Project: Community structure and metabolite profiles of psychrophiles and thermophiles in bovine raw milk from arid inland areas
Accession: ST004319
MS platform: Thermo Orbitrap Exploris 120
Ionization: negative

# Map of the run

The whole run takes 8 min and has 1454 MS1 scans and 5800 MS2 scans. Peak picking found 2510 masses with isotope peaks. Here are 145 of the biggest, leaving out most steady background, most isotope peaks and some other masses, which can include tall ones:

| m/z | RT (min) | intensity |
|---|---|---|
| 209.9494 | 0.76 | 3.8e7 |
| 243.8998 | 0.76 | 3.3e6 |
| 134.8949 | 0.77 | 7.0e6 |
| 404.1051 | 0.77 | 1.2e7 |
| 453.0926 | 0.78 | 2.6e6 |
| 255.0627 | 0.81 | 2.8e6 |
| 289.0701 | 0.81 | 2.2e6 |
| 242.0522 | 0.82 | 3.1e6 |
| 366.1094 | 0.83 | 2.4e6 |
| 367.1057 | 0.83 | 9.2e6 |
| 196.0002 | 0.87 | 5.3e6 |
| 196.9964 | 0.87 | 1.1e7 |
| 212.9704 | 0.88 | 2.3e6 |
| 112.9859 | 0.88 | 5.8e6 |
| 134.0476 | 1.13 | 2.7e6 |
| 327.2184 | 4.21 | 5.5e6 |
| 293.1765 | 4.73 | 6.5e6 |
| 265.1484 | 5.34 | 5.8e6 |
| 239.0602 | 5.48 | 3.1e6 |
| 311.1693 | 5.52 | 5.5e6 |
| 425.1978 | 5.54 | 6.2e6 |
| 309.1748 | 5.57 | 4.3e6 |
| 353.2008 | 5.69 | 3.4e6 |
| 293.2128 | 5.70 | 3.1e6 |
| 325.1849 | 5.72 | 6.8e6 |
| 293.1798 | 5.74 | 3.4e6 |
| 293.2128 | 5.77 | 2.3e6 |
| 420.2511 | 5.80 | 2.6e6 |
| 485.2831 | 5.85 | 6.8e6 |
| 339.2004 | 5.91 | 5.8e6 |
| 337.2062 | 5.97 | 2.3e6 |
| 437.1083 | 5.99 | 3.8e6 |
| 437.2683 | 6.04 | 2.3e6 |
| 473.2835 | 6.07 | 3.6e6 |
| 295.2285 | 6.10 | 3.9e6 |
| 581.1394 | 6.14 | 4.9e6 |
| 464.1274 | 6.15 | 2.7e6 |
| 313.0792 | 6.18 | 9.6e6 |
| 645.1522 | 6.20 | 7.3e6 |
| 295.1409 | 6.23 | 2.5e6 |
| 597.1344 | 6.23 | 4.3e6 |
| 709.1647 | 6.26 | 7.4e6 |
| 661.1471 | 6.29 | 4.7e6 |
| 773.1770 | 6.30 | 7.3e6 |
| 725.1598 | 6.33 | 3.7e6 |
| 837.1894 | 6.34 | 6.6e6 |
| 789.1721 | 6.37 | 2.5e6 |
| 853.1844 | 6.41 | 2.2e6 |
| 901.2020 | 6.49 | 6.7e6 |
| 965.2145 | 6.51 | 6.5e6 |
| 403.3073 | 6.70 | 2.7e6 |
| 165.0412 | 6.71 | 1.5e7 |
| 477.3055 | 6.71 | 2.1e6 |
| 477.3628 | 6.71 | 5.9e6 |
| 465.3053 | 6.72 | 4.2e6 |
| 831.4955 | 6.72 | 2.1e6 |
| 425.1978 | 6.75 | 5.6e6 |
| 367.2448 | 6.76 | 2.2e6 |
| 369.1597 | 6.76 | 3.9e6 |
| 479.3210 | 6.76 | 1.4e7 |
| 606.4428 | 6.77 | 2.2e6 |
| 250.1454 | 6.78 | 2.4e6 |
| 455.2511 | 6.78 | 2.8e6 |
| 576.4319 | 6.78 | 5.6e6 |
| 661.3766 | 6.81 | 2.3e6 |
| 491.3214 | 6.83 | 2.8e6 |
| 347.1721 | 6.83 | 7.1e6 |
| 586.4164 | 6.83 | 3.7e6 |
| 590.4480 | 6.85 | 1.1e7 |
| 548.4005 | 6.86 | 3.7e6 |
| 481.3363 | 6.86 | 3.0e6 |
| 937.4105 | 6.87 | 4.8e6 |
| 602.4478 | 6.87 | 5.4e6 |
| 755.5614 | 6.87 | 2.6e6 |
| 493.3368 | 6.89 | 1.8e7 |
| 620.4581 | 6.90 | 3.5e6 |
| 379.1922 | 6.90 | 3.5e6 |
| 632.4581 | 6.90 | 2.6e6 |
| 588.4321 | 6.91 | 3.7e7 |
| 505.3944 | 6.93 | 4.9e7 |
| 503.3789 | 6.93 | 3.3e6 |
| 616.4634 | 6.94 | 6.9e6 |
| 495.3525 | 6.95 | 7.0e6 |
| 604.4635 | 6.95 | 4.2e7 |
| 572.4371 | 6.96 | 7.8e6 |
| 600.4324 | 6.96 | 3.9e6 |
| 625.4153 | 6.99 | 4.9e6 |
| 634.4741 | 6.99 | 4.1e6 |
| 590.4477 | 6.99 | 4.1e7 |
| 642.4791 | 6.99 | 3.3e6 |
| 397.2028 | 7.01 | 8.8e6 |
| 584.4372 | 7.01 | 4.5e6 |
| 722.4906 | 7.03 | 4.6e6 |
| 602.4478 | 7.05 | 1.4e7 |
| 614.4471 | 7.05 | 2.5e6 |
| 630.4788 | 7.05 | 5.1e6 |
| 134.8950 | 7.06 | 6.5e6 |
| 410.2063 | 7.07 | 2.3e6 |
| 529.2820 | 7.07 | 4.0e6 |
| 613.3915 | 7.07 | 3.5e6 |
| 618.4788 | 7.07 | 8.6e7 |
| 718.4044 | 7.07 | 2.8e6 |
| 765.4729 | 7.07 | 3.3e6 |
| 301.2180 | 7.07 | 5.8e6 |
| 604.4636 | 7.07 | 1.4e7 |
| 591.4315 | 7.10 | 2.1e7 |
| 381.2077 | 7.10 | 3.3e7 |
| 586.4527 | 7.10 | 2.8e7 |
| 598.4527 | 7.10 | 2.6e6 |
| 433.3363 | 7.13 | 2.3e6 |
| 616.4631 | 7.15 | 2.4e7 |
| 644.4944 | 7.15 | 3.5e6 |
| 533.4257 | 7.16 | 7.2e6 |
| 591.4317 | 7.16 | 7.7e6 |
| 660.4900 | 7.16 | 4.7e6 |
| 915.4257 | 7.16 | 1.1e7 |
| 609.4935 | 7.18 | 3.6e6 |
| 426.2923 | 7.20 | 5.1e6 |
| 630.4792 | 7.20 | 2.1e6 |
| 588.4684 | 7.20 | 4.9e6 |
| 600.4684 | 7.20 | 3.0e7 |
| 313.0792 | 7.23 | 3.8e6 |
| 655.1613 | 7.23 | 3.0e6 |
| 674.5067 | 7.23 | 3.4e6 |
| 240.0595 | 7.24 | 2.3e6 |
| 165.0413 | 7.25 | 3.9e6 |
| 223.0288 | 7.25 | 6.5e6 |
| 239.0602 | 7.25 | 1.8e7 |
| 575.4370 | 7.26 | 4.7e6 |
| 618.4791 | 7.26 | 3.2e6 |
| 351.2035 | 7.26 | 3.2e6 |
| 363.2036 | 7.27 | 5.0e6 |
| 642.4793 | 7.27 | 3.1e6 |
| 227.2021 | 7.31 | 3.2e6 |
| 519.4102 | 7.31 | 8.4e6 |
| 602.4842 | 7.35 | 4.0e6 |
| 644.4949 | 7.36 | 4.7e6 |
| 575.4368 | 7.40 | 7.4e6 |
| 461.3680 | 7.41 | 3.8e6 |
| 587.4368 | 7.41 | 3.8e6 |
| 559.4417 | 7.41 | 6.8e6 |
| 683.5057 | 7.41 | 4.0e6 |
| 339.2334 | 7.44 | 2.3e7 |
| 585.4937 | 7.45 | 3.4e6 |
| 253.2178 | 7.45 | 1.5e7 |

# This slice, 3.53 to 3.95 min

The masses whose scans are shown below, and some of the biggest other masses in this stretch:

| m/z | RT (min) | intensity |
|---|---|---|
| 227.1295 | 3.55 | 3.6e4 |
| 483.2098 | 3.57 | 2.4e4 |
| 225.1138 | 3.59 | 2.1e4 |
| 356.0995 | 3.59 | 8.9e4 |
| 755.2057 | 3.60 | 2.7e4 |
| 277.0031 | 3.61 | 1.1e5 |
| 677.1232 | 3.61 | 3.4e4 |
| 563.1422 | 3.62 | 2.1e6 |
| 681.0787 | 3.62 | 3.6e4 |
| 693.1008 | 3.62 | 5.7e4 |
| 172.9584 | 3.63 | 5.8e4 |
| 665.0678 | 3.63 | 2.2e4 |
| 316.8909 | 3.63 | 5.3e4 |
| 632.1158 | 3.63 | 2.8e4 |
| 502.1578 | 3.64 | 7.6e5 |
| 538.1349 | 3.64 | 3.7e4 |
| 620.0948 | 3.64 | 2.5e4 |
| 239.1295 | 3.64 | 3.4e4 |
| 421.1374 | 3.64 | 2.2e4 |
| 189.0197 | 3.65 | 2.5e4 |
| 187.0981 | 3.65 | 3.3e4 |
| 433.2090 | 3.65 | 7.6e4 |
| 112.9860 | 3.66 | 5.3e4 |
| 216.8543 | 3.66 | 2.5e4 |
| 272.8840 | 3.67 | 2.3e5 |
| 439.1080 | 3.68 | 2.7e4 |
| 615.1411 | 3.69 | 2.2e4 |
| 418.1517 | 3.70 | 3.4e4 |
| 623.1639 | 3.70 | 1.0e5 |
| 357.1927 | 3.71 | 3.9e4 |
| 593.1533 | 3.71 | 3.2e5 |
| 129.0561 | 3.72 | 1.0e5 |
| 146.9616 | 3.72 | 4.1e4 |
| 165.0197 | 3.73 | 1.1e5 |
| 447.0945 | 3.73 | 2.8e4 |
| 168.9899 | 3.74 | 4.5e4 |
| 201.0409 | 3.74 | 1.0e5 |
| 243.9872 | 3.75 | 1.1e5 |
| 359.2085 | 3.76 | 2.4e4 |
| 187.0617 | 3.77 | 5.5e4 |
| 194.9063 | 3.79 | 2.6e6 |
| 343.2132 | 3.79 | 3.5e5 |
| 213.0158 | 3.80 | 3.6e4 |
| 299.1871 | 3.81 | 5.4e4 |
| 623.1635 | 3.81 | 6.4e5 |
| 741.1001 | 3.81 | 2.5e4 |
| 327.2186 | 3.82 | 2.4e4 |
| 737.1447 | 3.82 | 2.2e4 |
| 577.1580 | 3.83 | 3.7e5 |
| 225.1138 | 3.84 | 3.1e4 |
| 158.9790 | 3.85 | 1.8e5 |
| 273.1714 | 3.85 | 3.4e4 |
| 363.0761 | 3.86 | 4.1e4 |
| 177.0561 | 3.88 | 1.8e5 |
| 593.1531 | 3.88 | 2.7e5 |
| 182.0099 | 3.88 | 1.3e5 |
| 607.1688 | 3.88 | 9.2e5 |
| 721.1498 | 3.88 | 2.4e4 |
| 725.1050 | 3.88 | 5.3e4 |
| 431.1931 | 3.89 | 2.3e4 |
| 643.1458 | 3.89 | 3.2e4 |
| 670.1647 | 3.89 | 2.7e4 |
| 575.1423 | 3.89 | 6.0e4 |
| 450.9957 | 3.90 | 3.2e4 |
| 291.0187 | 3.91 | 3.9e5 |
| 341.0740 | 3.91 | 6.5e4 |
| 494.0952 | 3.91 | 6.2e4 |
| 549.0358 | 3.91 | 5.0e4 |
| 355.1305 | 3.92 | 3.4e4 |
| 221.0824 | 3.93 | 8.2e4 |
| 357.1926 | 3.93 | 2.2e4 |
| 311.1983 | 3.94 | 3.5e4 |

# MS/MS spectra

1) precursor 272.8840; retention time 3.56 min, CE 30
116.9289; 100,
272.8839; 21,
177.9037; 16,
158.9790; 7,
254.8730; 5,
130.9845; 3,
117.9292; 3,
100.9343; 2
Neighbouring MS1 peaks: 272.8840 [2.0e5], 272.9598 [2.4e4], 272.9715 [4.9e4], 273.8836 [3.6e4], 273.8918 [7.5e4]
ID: Likely inorganic or metal-containing ion.

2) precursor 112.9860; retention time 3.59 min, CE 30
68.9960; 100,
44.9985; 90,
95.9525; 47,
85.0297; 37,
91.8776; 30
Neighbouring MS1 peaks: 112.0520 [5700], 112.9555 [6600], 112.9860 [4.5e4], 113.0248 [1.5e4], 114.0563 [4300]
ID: [M-H]- of C2HF3O2; best candidate, uncertain: Trifluoroacetic acid, O=C(O)C(F)(F)F. Much of the strong signal is not assigned to this ion.

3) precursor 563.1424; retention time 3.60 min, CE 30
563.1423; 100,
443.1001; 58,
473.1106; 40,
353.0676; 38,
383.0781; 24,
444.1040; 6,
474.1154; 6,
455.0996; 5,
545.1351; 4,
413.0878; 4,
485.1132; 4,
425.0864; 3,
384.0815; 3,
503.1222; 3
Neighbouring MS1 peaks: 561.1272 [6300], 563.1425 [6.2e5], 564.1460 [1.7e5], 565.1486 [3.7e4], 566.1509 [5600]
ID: C26H28O14, seen as [M-H]-. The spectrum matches Isoschaftoside, O=c1cc(-c2ccc(O)cc2)oc2c(C3OC(CO)C(O)C(O)C3O)c(O)c(C3OCC(O)C(O)C3O)c(O)c12 (MSI level 2). Alternative with the same formula: Schaftoside (O=c1cc(-c2ccc(O)cc2)oc2c(C3OCC(O)C(O)C3O)c(O)c(C3OC(CO)C(O)C(O)C3O)c(O)c12).
Fragment ions:
  563.1423 C26H27O14- precursor
  503.1222 C24H23O12- loss of C2H4O2
  473.1106 C23H21O11- loss of C3H6O3
  455.0996 C23H19O10-
  443.1001 C22H19O10-
  413.0878 C21H17O9-
  383.0781 C20H15O8-
  353.0676 C19H13O7-

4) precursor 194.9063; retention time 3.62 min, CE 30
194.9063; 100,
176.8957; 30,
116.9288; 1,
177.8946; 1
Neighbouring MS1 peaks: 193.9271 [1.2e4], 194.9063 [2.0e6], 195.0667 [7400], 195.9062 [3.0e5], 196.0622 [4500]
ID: Likely inorganic or metal-containing ion.

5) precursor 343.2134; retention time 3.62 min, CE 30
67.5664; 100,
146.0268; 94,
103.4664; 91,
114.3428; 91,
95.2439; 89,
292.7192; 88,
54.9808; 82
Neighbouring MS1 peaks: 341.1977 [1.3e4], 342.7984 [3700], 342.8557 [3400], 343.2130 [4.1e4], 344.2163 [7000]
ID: The ion is C18H31O6-. This scan alone may not settle the call. Much of the strong signal is not assigned to this ion.

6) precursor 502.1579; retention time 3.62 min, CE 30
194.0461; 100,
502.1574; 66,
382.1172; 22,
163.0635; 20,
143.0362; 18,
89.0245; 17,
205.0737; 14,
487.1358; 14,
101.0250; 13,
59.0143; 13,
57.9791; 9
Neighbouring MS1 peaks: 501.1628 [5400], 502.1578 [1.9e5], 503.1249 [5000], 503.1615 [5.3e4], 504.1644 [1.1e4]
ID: C21H28NO13-; most likely C21H29NO13 as [M-H]-. No structure assigned.
Fragment ions:
  502.1574 C21H28NO13- precursor
  487.1358 C20H25NO13-•
  194.0461 C9H8NO4-
  163.0635 C9H9NO2-•
  143.0362 C6H7O4-
  101.0250 C4H5O3-
  89.0245 C3H5O3-
  59.0143 C2H3O2-

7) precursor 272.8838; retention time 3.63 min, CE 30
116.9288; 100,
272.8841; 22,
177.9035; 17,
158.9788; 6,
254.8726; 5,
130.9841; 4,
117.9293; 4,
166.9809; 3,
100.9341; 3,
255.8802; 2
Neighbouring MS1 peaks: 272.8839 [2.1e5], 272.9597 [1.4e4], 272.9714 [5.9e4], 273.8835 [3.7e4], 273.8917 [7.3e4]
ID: Likely inorganic or metal-containing ion.

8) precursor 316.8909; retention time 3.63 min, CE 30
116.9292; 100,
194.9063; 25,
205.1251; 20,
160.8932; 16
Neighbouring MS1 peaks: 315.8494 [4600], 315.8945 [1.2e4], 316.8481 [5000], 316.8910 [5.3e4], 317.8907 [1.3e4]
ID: Likely inorganic or metal-containing ion.

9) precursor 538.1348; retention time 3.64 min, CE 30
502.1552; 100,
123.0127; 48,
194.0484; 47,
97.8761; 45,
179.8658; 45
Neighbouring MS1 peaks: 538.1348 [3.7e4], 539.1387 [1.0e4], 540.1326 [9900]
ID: Elutes with scan 6, and the two masses fit one molecule, C21H29NO13, as [M-H]- there and [M+Cl]- here. That would make the ion C21H29ClNO13-.

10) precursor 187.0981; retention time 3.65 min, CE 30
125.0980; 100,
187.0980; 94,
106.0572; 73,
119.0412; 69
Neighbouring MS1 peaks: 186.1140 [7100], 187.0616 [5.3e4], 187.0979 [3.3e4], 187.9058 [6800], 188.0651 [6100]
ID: C9H15O4-; most likely C9H16O4 as [M-H]-. No structure assigned. The spectrum may be mixed.

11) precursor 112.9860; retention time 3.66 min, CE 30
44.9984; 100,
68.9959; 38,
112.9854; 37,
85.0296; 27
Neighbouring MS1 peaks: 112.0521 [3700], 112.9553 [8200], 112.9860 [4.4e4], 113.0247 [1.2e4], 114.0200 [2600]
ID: The ion is C2F3O2-.

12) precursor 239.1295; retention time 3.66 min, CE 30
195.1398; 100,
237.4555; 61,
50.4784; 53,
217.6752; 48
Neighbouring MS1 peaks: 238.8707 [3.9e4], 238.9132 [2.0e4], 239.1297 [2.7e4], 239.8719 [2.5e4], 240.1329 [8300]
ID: The ion is C13H19O4-. This scan alone may not settle the call. The spectrum may be mixed.

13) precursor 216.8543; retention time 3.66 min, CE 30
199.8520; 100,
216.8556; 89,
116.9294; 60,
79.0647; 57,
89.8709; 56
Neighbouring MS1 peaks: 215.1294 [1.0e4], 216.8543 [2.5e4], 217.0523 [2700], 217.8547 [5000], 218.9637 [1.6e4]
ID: Likely inorganic or metal-containing ion.

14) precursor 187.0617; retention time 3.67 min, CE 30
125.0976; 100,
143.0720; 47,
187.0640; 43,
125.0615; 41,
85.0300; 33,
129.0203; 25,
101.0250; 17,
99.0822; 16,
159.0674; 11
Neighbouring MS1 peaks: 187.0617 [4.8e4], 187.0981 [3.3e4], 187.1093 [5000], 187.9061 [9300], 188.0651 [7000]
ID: C8H11O5-; most likely C8H12O5 as [M-H]-. No structure assigned.
Possible structures for C8H12O5 [M-H]- (probability):
  5-ethyl-5-hydroxy-2,2-dimethyl-1,3-dioxane-4,6-dione, CCC1(O)C(=O)OC(C)(C)OC1=O: 0.17
  3-(2,2-dimethyl-5-oxo-1,3-dioxolan-4-yl)propanoic acid, CC1(C)OC(=O)C(CCC(=O)O)O1: 0.11
  other: 0.72
Fragment ions:
  159.0674 C7H11O4- loss of CO
  143.0720 C7H11O3- loss of CO2
  129.0203 C5H5O4- loss of C3H6O
  125.0615 C7H9O2- loss of CH2O3
  101.0250 C4H5O3- loss of C4H6O2
  99.0822 C6H11O- loss of C2O4
  85.0300 C4H5O2-

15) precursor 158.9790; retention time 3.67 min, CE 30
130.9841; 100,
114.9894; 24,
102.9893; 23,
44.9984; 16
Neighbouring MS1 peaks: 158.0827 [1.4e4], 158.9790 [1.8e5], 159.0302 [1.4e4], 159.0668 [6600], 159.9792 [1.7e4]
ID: Probably not a sample metabolite as such: magnesium adduct ion, MgC3H3O6-.

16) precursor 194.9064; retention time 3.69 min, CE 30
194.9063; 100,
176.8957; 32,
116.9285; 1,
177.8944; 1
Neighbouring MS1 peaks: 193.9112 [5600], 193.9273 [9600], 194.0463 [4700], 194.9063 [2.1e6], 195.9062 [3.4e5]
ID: Likely inorganic or metal-containing ion.

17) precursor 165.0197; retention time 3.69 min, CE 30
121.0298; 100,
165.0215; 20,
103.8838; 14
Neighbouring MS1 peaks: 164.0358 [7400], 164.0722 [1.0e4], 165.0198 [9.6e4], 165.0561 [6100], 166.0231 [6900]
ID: C8H5O4-; most likely C8H6O4 as [M-H]-. No structure assigned.
Fragment ions:
  165.0215 C8H5O4- precursor
  121.0298 C7H5O2- loss of CO2

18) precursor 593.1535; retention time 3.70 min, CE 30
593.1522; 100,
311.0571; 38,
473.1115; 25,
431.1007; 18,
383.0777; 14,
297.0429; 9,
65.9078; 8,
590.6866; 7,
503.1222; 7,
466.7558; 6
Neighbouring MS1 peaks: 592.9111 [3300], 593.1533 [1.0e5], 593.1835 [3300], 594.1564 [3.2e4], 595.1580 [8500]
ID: Tentatively Saponarin, O=c1cc(-c2ccc(O)cc2)oc2cc(OC3OC(CO)C(O)C(O)C3O)c(C3OC(CO)C(O)C(O)C3O)c(O)c12 or a related isomer (C27H30O15, [M-H]-). Likely class: Flavonoids.
Fragment ions:
  593.1522 C27H29O15- precursor
  503.1222 C24H23O12- loss of C3H6O3
  473.1115 C23H21O11-
  431.1007 C21H19O10-
  383.0777 C20H15O8-
  311.0571 C17H11O6-

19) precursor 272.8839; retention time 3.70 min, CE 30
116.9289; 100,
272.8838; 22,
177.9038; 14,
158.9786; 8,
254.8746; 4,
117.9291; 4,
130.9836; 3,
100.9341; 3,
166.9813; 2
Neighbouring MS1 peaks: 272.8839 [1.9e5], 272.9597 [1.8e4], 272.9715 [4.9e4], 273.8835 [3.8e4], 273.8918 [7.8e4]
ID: Likely inorganic or metal-containing ion.

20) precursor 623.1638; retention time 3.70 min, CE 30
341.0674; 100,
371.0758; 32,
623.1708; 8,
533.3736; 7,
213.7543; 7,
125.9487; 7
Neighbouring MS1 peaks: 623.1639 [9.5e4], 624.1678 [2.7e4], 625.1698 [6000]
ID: Tentatively Scoparin 6''-O-glucoside, COc1cc(-c2cc(=O)c3c(O)cc(O)c(C4OC(COC5OC(CO)C(O)C(O)C5O)C(O)C(O)C4O)c3o2)ccc1O or a related isomer (C28H32O16, [M-H]-).
Possible structures for C28H32O16 [M-H]- (probability):
  Scoparin 6''-O-glucoside, COc1cc(-c2cc(=O)c3c(O)cc(O)c(C4OC(COC5OC(CO)C(O)C(O)C5O)C(O)C(O)C4O)c3o2)ccc1O: 0.28
  COc1cc(-c2cc(=O)c3c(O)c(C4OC(CO)C(O)C(OC5OC(CO)C(O)C(O)C5O)C4O)c(O)cc3o2)ccc1O: 0.04
  other: 0.68
Fragment ions:
  623.1708 C28H31O16- precursor
  341.0674 C18H13O7-

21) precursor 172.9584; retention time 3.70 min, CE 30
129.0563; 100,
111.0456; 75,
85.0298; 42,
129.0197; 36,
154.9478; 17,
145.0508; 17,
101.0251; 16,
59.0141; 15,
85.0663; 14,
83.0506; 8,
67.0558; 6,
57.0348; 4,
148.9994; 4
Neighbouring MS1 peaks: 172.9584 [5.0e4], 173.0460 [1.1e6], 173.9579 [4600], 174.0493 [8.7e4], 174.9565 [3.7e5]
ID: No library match. No formula scored well. The spectrum may be mixed.

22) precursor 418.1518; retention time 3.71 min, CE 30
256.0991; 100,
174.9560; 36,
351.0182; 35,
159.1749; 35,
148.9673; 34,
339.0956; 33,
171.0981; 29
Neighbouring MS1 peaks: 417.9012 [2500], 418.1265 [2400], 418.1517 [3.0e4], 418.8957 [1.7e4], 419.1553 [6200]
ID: Ion formula probably C21H24NO8-.

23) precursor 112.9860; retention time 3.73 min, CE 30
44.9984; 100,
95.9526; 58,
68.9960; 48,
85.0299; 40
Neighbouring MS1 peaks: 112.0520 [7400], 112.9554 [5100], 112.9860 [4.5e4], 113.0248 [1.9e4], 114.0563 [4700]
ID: The ion is C2F3O2-. Much of the strong signal is not assigned to this ion.

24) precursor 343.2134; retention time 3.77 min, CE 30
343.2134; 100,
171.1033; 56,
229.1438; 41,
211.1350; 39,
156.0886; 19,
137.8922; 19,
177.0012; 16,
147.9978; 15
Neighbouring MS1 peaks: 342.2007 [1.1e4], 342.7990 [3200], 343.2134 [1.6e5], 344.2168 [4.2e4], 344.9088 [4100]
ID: The ion is C18H31O6-.

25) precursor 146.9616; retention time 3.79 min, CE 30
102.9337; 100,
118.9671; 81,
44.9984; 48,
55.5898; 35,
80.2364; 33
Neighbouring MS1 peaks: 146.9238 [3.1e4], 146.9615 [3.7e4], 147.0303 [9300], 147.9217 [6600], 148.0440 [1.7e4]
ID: Likely inorganic or metal-containing ion. This scan alone may not settle the call. The spectrum may be mixed.

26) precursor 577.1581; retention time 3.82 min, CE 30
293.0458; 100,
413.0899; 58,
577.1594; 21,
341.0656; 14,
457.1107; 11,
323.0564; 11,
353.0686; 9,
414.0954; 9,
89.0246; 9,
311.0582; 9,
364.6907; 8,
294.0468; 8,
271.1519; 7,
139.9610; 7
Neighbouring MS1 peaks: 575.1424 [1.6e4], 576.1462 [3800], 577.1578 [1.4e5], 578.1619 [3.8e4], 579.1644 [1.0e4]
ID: C27H30O14, [M-H]-: Vitexin-2''-O-rhamnoside or an isomer (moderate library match). CC1OC(OC2C(c3c(O)cc(O)c4c(=O)cc(-c5ccc(O)cc5)oc34)OC(CO)C(O)C2O)C(O)C(O)C1O The isomer CC1OC(Oc2ccccc2-c2cc(=O)c3c(O)cc(O)c(C4OC(CO)C(O)C(O)C4O)c3o2)C(O)C(O)C1O fits about as well.
Fragment ions:
  577.1594 C27H29O14- precursor
  413.0899 C21H17O9-
  353.0686 C19H13O7-
  323.0564 C18H11O6-
  293.0458 C17H9O5-

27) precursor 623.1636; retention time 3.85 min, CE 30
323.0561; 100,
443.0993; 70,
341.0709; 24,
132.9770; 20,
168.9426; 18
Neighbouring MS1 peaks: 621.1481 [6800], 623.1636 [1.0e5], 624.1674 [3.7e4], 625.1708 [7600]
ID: Elutes with scan 26, and together they fit one molecule, C27H30O14, as [M-H]- there and [M+HCOO]- here. So this ion is probably C28H31O16-.
Fragment ions:
  443.0993 C22H19O10-
  323.0561 C18H11O6-

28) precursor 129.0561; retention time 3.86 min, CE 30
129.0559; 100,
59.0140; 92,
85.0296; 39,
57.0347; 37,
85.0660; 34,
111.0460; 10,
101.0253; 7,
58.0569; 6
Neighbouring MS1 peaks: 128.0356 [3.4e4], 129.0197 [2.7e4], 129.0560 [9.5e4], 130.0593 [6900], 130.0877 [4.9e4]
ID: The ion is C6H9O3-.
Fragment ions:
  129.0559 C6H9O3- precursor
  111.0460 C6H7O2- loss of H2O
  101.0253 C4H5O3- loss of C2H4
  85.0660 C5H9O- loss of CO2
  85.0296 C4H5O2- loss of C2H4O
  59.0140 C2H3O2- loss of C4H6O
  57.0347 C3H5O- loss of C3H4O2

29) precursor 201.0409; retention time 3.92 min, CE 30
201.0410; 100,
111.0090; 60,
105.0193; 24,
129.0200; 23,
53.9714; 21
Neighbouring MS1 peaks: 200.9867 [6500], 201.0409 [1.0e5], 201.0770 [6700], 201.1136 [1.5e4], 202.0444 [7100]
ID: The ion is C8H9O6-.
Possible structures for C8H10O6 [M-H]- (probability):
  6,9-dihydroxy-2,3,6,9-tetrahydro-1,4-dioxecine-5,10-dione, O=C1OCCOC(=O)C(O)C=CC1O: 0.24
  2-[2-(2-ethoxy-2-oxoethyl)-3-oxooxiran-2-yl]acetic acid, CCOC(=O)CC1(CC(=O)O)OC1=O: 0.05
  other: 0.71
Fragment ions:
  201.0410 C8H9O6- precursor
  129.0200 C5H5O4- loss of C3H4O2
  111.0090 C5H3O3- loss of C3H6O3
  105.0193 C3H5O4- loss of C5H4O2

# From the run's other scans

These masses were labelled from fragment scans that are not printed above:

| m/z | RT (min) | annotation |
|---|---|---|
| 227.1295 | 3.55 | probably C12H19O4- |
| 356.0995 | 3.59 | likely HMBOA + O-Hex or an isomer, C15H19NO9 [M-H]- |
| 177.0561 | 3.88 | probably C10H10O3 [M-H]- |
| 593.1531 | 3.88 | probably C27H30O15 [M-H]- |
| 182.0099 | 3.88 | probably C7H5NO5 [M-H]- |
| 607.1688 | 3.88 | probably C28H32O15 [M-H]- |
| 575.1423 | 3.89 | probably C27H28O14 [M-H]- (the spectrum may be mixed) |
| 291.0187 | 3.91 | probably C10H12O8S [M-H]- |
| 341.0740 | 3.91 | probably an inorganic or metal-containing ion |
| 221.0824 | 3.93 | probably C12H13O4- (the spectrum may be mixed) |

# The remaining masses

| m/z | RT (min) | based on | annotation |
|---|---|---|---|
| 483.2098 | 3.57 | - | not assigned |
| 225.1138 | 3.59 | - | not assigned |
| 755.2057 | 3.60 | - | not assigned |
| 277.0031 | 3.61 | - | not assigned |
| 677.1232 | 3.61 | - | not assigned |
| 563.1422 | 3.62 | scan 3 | putatively Isoschaftoside or an isomer, C26H28O14 [M-H]- |
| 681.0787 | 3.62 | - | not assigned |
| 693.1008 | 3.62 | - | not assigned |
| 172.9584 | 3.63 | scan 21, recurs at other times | not assigned (perhaps background, or a peak's tail) |
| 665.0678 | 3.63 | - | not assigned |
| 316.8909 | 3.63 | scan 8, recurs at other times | probably an inorganic or metal-containing ion (perhaps background, or a peak's tail) |
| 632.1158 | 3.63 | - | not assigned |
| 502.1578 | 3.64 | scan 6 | probably C21H29NO13 [M-H]- |
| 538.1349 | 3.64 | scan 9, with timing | probably [M+Cl]- of the molecule that gives 502.1578 (C21H29NO13) |
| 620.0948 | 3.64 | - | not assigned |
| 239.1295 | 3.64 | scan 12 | probably C13H19O4- (the spectrum may be mixed) |
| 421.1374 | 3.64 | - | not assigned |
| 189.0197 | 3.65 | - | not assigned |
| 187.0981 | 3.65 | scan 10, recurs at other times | probably C9H16O4 [M-H]- (the spectrum may be mixed) (perhaps background, or a peak's tail) |
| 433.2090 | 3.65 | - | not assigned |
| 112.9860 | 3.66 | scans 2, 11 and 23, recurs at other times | tentatively Trifluoroacetic acid, C2HF3O2 [M-H]- (the spectrum may be mixed), usually a lab contaminant (perhaps background, or a peak's tail) |
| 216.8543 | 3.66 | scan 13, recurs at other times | probably an inorganic or metal-containing ion (perhaps background, or a peak's tail) |
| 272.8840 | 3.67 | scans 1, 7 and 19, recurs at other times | probably an inorganic or metal-containing ion (perhaps background, or a peak's tail) |
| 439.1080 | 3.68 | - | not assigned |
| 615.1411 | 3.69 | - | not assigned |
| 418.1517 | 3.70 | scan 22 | tentatively C21H24NO8- |
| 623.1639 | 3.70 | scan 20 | tentatively Scoparin 6''-O-glucoside or an isomer, C28H32O16 [M-H]- |
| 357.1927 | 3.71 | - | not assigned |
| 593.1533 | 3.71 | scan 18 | tentatively Saponarin or an isomer, C27H30O15 [M-H]- |
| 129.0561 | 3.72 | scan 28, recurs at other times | C6H9O3- (perhaps background, or a peak's tail) |
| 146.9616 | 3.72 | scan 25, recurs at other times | probably an inorganic or metal-containing ion (perhaps background, or a peak's tail) |
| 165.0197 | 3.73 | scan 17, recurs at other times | probably C8H6O4 [M-H]- (perhaps background, or a peak's tail) |
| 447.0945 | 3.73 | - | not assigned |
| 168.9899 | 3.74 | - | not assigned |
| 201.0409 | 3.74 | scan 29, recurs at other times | C8H9O6- (perhaps background, or a peak's tail) |
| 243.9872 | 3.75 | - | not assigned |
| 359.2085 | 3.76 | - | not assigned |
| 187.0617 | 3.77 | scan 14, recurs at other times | probably C8H12O5 [M-H]- (perhaps background, or a peak's tail) |
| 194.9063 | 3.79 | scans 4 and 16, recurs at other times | probably an inorganic or metal-containing ion (perhaps background, or a peak's tail) |
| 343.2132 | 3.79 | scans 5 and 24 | probably C18H31O6- (the spectrum may be mixed) |
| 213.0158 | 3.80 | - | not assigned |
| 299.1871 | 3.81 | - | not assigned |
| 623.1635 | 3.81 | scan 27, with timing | probably [M+HCOO]- of the molecule that gives 577.1580 (tentatively Vitexin-2''-O-rhamnoside or an isomer) |
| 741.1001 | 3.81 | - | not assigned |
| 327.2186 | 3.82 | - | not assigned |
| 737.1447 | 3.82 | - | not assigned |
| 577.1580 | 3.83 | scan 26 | tentatively Vitexin-2''-O-rhamnoside or an isomer, C27H30O14 [M-H]- |
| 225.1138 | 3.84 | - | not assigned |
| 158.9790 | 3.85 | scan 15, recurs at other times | probably a magnesium adduct ion (perhaps background, or a peak's tail) |
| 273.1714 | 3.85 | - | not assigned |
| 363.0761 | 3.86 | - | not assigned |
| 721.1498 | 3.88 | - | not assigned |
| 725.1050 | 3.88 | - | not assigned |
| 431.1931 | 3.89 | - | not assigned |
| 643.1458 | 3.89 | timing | probably [M+Cl]- of the molecule that gives 607.1688 (C28H32O15) |
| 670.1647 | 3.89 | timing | probably [M+NO3]- of the molecule that gives 607.1688 (C28H32O15) |
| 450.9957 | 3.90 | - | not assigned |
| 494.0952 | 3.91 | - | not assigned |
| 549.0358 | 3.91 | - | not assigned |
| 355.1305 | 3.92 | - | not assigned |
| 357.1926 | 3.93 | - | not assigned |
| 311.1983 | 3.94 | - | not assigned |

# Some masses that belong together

- At 3.64 min, 2 masses probably come from one molecule, C21H29NO13: 502.1578 [M-H]- and 538.1349 [M+Cl]-.
- At 3.83 min, 2 masses probably come from one molecule, tentatively Vitexin-2''-O-rhamnoside or an isomer (C27H30O14): 577.1580 [M-H]- and 623.1635 [M+HCOO]-.
- At 3.88 min, 3 masses probably come from one molecule, C28H32O15: 607.1688 [M-H]-, 643.1458 [M+Cl]- and 670.1647 [M+NO3]-.